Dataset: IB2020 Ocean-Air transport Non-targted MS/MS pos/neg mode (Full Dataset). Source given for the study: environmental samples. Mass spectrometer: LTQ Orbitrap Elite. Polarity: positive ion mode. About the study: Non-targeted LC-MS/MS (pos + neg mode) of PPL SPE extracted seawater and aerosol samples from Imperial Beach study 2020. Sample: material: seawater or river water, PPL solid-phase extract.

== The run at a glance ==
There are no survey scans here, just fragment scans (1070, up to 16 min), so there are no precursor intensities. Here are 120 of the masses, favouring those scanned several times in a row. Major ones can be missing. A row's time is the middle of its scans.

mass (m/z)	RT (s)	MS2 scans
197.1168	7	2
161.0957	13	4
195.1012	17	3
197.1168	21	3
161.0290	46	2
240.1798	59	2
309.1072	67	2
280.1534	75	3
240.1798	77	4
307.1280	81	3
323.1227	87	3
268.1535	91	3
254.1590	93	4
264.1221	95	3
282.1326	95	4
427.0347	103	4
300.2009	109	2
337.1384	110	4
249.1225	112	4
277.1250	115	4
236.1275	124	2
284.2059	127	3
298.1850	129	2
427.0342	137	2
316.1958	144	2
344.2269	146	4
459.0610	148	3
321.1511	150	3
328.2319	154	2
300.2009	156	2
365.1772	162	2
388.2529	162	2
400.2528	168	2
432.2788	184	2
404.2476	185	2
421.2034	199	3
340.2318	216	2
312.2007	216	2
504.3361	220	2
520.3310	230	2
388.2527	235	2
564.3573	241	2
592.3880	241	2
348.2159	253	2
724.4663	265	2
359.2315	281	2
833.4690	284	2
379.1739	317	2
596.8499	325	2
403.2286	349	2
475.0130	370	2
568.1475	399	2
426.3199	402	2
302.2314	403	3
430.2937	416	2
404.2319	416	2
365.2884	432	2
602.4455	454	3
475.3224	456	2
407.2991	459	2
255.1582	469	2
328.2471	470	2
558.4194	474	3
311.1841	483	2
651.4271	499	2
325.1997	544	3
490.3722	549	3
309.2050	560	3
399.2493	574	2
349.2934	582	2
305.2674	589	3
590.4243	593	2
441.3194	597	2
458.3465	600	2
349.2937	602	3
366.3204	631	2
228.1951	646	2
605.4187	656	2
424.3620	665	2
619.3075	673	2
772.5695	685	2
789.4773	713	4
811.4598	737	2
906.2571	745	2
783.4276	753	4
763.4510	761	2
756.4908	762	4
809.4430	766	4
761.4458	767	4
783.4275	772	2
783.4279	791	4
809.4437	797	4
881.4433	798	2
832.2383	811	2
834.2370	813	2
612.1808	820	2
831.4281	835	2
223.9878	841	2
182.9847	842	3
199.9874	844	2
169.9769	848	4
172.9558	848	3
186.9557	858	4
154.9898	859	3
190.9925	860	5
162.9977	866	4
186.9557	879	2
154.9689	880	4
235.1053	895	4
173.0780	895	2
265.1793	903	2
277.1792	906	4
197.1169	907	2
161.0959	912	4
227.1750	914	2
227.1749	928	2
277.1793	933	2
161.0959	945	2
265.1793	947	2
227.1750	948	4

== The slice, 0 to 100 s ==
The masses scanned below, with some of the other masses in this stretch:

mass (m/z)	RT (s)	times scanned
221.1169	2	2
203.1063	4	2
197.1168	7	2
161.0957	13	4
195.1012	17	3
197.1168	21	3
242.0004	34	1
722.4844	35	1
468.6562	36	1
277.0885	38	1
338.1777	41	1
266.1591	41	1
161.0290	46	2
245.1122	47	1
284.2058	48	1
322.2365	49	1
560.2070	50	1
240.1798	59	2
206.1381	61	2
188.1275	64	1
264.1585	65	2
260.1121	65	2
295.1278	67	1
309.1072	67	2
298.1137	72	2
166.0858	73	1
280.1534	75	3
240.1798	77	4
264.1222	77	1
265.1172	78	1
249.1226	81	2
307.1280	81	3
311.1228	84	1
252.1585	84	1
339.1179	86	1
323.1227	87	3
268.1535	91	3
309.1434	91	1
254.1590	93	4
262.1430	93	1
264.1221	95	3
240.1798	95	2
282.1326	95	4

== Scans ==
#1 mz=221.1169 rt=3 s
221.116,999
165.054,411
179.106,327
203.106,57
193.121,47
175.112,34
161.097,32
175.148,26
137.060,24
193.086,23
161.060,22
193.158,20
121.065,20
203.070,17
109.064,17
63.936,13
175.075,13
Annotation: Ion C13H17O3+, likely [M+H]+ of C13H16O3; structure open. (p = 0.79).
Fragment ions: 109.064 C7H9O+ | 121.065 C8H9O+ | 137.060 C8H9O2+ (C5H8O lost) | 165.054 C9H9O3+ (C4H8 lost) | 179.106 C11H15O2+ (C2H2O lost) | 193.121 C12H17O2+ (CO lost) | 203.106 C13H15O2+ (H2O lost) | 221.116 C13H17O3+ (precursor)

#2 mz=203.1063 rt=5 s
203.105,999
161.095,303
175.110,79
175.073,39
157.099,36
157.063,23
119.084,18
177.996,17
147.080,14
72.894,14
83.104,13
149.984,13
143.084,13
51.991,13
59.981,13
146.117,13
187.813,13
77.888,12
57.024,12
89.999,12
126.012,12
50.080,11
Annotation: Ion formula probably C13H15O2+. Another ion of the same compound would help confirm this. (p = 0.76).
Fragment ions: 119.084 C9H11+ (C4H4O2 lost) | 143.084 C11H11+ (C2H4O2 lost) | 147.080 C10H11O+ (C3H4O lost) | 157.063 C11H9O+ (C2H6O lost) | 157.099 C12H13+ (CH2O2 lost) | 161.095 C11H13O+ (C2H2O lost) | 175.073 C11H11O2+ (C2H4 lost) | 175.110 C12H15O+ (CO lost) | 203.105 C13H15O2+ (precursor)

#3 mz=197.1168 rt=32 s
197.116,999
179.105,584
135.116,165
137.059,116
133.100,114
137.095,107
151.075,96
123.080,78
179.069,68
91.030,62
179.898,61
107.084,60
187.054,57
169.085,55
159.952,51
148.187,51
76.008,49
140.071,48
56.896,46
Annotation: Likely Loliolide, CC1(C)CC(O)CC2(C)OC(=O)C=C12 or a close isomer (C11H16O3, [M+H]+). (p = 0.78).
Chance of each structure for C11H16O3 [M+H]+: Loliolide, CC1(C)CC(O)CC2(C)OC(=O)C=C12 (0.43) | other (0.57)
Fragment ions: 107.084 C8H11+ (C3H6O3 lost) | 123.080 C8H11O+ (C3H6O2 lost) | 133.100 C10H13+ (CH2O2 + H2O lost) | 135.116 C10H15+ (CH2O3 lost) | 137.059 C8H9O2+ (C3H8O lost) | 137.095 C9H13O+ (C2H4O2 lost) | 151.075 C9H11O2+ (C2H6O lost) | 169.085 C9H13O3+ (C2H4 lost) | 179.105 C11H15O2+ (H2O lost) | 197.116 C11H17O3+ (precursor)

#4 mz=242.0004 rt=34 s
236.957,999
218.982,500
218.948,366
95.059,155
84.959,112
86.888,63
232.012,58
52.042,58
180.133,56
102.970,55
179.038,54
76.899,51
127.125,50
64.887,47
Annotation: Reads as inorganic or metal-containing ion. (p = 0.80)

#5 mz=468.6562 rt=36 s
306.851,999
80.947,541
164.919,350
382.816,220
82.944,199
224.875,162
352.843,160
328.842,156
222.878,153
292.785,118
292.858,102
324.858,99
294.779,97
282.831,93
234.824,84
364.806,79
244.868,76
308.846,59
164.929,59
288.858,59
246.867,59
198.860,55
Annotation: Reads as inorganic or metal-containing ion. (p = 0.65)

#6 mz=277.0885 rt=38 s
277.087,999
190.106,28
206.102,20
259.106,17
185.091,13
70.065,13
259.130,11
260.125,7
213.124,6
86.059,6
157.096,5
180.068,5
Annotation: By mass alone: 157.096 C7H13N2O2+, 86.059 C4H8NO+, 70.065 C4H8N+. Often a marker: 70.065 (proline immonium); isomers are possible.

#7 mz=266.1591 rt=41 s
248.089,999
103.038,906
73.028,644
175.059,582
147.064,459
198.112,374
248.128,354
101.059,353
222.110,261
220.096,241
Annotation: By mass alone: 147.064 C6H11O4+, 103.038 C4H7O3+, 101.059 C5H9O2+, 73.028 C3H5O2+.

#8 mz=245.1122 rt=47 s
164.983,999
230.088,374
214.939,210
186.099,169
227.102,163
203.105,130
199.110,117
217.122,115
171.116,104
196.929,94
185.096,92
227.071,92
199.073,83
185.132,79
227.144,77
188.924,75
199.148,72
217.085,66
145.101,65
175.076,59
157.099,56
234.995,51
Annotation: Mass differences fit H2O to 227.102.

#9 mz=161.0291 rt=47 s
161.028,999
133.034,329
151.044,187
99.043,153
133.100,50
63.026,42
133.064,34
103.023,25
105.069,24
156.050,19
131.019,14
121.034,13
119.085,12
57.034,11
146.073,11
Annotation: Probably not a sample metabolite as such: magnesium adduct ion, MgC4H9O5+. This scan alone may not settle the call. (p = 0.92)

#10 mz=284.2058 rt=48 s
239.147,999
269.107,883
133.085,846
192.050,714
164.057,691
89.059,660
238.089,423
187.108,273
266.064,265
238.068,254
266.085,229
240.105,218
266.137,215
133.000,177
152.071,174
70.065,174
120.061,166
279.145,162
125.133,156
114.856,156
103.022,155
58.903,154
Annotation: Composition C12H30NO6+; not identified further. This scan alone may not settle the call.

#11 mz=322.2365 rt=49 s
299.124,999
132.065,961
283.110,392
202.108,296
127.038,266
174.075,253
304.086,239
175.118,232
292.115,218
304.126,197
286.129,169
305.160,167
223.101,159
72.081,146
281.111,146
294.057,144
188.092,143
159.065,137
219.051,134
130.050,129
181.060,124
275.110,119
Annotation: Composition C19H32NO3+; not identified further. This scan alone may not settle the call.

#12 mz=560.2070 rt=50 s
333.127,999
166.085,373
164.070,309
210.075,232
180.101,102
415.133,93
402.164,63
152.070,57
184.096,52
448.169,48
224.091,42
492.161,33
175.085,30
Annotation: Candidate ion formulas, none certain: C23H34N3O13+ 0.37. By mass alone: 166.085 C9H12NO2+, 152.070 C8H10NO2+.

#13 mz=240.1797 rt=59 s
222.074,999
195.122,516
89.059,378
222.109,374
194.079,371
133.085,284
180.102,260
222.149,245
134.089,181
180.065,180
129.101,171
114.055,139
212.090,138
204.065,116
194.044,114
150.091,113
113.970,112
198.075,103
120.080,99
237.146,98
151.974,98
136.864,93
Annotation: Composition C10H26NO5+; not identified further. This scan alone may not settle the call.

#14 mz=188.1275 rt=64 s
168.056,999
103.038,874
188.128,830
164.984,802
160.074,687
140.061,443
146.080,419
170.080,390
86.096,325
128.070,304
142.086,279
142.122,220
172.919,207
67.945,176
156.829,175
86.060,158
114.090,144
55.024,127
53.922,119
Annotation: Ion formula probably C9H18NO3+.

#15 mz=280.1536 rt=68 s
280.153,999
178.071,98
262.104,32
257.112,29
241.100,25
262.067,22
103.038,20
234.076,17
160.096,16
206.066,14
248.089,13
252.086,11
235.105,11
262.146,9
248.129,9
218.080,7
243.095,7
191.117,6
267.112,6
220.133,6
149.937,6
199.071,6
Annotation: Ion formula probably C15H22NO4+. This scan alone may not settle the call.

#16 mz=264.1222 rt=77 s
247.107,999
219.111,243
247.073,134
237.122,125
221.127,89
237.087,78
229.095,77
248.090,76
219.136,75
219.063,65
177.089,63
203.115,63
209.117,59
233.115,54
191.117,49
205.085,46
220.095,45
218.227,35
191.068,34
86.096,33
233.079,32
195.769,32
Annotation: Probably not a sample metabolite as such: calcium adduct ion, CaC8H22N3O4+. (p = 0.60)

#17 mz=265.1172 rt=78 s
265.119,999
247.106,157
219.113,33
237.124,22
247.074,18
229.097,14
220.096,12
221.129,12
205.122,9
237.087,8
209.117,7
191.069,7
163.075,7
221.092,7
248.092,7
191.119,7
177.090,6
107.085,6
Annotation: Candidate ion formulas, none certain: C13H17N2O4+ 0.90. The first would be C13H16N2O4 as [M+H]+. Assuming C13H17N2O4+: fragments: 247.106 C13H15N2O3+, 220.096 C12H14NO3+, 191.069 C11H11O3+, 177.090 C11H13O2+. Mass differences fit H2O to 247.106.

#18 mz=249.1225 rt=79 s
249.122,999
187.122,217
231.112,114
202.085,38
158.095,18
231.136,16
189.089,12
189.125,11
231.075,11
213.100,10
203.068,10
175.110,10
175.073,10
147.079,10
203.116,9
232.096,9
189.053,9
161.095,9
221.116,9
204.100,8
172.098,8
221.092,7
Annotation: Ion C13H17N2O3+, likely [M+H]+ of C13H16N2O3; structure open. (p = 0.71).
Fragment ions: 147.079 C10H11O+ | 158.095 C11H12N+ (C2H5NO3 lost) | 161.095 C11H13O+ (C2H4N2O2 lost) | 175.110 C12H15O+ (CH2N2O2 lost) | 187.122 C12H15N2+ (CH2O3 lost) | 189.053 C11H9O3+ (C2H8N2 lost) | 189.089 C12H13O2+ (CH4N2O lost) | 202.085 C12H12NO2+ (CH5NO lost) | 203.116 C12H15N2O+ (CH2O2 lost) | 213.100 C13H13N2O+ (2 H2O lost) | 231.112 C13H15N2O2+ (H2O lost) | 249.122 C13H17N2O3+ (precursor)

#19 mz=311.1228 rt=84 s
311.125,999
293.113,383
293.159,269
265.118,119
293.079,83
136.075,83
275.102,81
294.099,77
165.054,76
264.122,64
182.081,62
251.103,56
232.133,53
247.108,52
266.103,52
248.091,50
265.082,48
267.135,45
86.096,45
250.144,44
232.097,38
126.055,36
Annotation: Mass differences fit 2 H2O to 275.102, CH2O2 to 265.118. By mass alone: 136.075 C8H10NO+, 126.055 C6H8NO2+, 86.096 C5H12N+. Often a marker: 136.075 (tyrosine immonium); isomers are possible.

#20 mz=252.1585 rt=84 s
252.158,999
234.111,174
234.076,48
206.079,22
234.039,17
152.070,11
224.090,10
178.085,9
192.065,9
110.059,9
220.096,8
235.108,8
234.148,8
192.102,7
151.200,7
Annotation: Composition C14H22NO3+; not identified further. Another ion of the same compound would help confirm this.

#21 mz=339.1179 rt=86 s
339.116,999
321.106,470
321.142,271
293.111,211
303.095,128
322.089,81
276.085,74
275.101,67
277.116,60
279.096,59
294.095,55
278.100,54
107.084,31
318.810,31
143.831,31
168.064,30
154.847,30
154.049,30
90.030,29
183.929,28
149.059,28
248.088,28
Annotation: Ion C15H19N2O7+, likely [M+H]+ of C15H18N2O7; structure open. (p = 0.76).
Fragment ions: 107.084 C8H11+ | 149.059 C9H9O2+ | 154.049 C7H8NO3+ | 168.064 C8H10NO3+ | 275.101 C14H15N2O4+ (CH2O2 + H2O lost) | 276.085 C14H14NO5+ (CH5NO2 lost) | 277.116 C14H17N2O4+ (CH2O3 lost) | 278.100 C14H16NO5+ (CH3NO2 lost) | 279.096 C13H15N2O5+ (C2H4O2 lost) | 293.111 C14H17N2O5+ (CH2O2 lost) | 294.095 C14H16NO6+ (CH3NO lost) | 303.095 C15H15N2O5+ (2 H2O lost) | 321.106 C15H17N2O6+ (H2O lost) | 322.089 C15H16NO7+ (NH3 lost) | 339.116 C15H19N2O7+ (precursor)

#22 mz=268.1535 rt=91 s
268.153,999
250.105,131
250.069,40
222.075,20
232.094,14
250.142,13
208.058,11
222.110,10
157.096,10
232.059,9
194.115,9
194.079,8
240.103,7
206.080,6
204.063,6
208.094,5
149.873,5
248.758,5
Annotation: Ion formula probably C14H22NO4+. Another ion of the same compound would help confirm this.

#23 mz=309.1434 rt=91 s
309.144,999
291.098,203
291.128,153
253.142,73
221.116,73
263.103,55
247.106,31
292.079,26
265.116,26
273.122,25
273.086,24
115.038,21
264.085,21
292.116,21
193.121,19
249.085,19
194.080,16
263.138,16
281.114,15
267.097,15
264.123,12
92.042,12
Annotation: Ion formula probably C15H21N2O5+.

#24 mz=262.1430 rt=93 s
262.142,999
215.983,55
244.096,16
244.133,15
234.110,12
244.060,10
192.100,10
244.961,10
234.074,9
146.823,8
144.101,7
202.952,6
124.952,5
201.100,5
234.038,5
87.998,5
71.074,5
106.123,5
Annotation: Probably not a sample metabolite as such: calcium adduct ion, CaC9H24N3O3+. (p = 0.61)

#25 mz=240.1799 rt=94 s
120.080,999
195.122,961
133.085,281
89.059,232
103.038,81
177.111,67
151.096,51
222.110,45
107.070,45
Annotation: Composition C10H26NO5+; not identified further. (p = 0.97). Likely class: Organooxygen compounds. This scan alone may not settle the call.
Fragment ions: 89.059 C4H9O2+ | 103.038 C4H7O3+ | 107.070 C4H11O3+ | 151.096 C6H15O4+ (C4H11NO lost) | 177.111 C8H17O4+ | 195.122 C8H19O5+ (C2H7N lost)

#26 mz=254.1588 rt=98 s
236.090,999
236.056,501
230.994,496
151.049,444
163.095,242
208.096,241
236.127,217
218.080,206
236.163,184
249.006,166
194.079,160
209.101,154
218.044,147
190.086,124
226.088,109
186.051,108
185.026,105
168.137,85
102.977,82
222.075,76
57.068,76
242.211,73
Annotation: Composition C10H24NO6+; not identified further. This scan alone may not settle the call.

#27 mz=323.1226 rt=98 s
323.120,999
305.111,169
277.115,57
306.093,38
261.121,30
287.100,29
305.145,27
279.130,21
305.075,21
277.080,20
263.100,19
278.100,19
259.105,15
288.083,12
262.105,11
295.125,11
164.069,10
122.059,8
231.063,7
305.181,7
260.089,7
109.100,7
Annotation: Composition C15H19N2O6+; not identified further.

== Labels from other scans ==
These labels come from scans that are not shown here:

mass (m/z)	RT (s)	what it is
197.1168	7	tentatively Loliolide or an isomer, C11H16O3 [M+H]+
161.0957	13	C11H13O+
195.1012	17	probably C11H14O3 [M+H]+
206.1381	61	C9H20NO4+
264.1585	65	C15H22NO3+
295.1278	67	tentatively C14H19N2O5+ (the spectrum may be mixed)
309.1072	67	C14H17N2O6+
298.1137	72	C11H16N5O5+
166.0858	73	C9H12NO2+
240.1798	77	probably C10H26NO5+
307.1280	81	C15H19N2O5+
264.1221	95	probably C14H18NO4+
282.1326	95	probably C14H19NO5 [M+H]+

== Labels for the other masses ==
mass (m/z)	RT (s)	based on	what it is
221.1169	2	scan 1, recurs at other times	probably C13H16O3 [M+H]+ (perhaps background, or a peak's tail)
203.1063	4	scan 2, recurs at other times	tentatively C13H15O2+ (perhaps background, or a peak's tail)
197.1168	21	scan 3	likely Loliolide or an isomer, C11H16O3 [M+H]+
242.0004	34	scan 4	probably an inorganic or metal-containing ion
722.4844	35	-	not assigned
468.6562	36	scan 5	probably an inorganic or metal-containing ion
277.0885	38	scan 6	not assigned
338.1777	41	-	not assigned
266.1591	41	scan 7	not assigned
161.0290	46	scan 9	probably a magnesium adduct ion
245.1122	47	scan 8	not assigned
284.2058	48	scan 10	probably C12H30NO6+
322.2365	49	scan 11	probably C19H32NO3+
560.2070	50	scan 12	not assigned
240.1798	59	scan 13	probably C10H26NO5+
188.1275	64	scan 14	tentatively C9H18NO3+
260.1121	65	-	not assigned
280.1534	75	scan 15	tentatively C15H22NO4+
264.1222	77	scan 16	probably a calcium adduct ion
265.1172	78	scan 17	not assigned
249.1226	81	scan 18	probably C13H16N2O3 [M+H]+
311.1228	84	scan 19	not assigned
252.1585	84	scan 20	probably C14H22NO3+
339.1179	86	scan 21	probably C15H18N2O7 [M+H]+
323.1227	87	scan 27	probably C15H19N2O6+
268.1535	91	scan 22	tentatively C14H22NO4+
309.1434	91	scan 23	tentatively C15H21N2O5+
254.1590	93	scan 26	probably C10H24NO6+
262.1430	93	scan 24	probably a calcium adduct ion
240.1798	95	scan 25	probably C10H26NO5+, in a PEG-type series, so probably a contaminant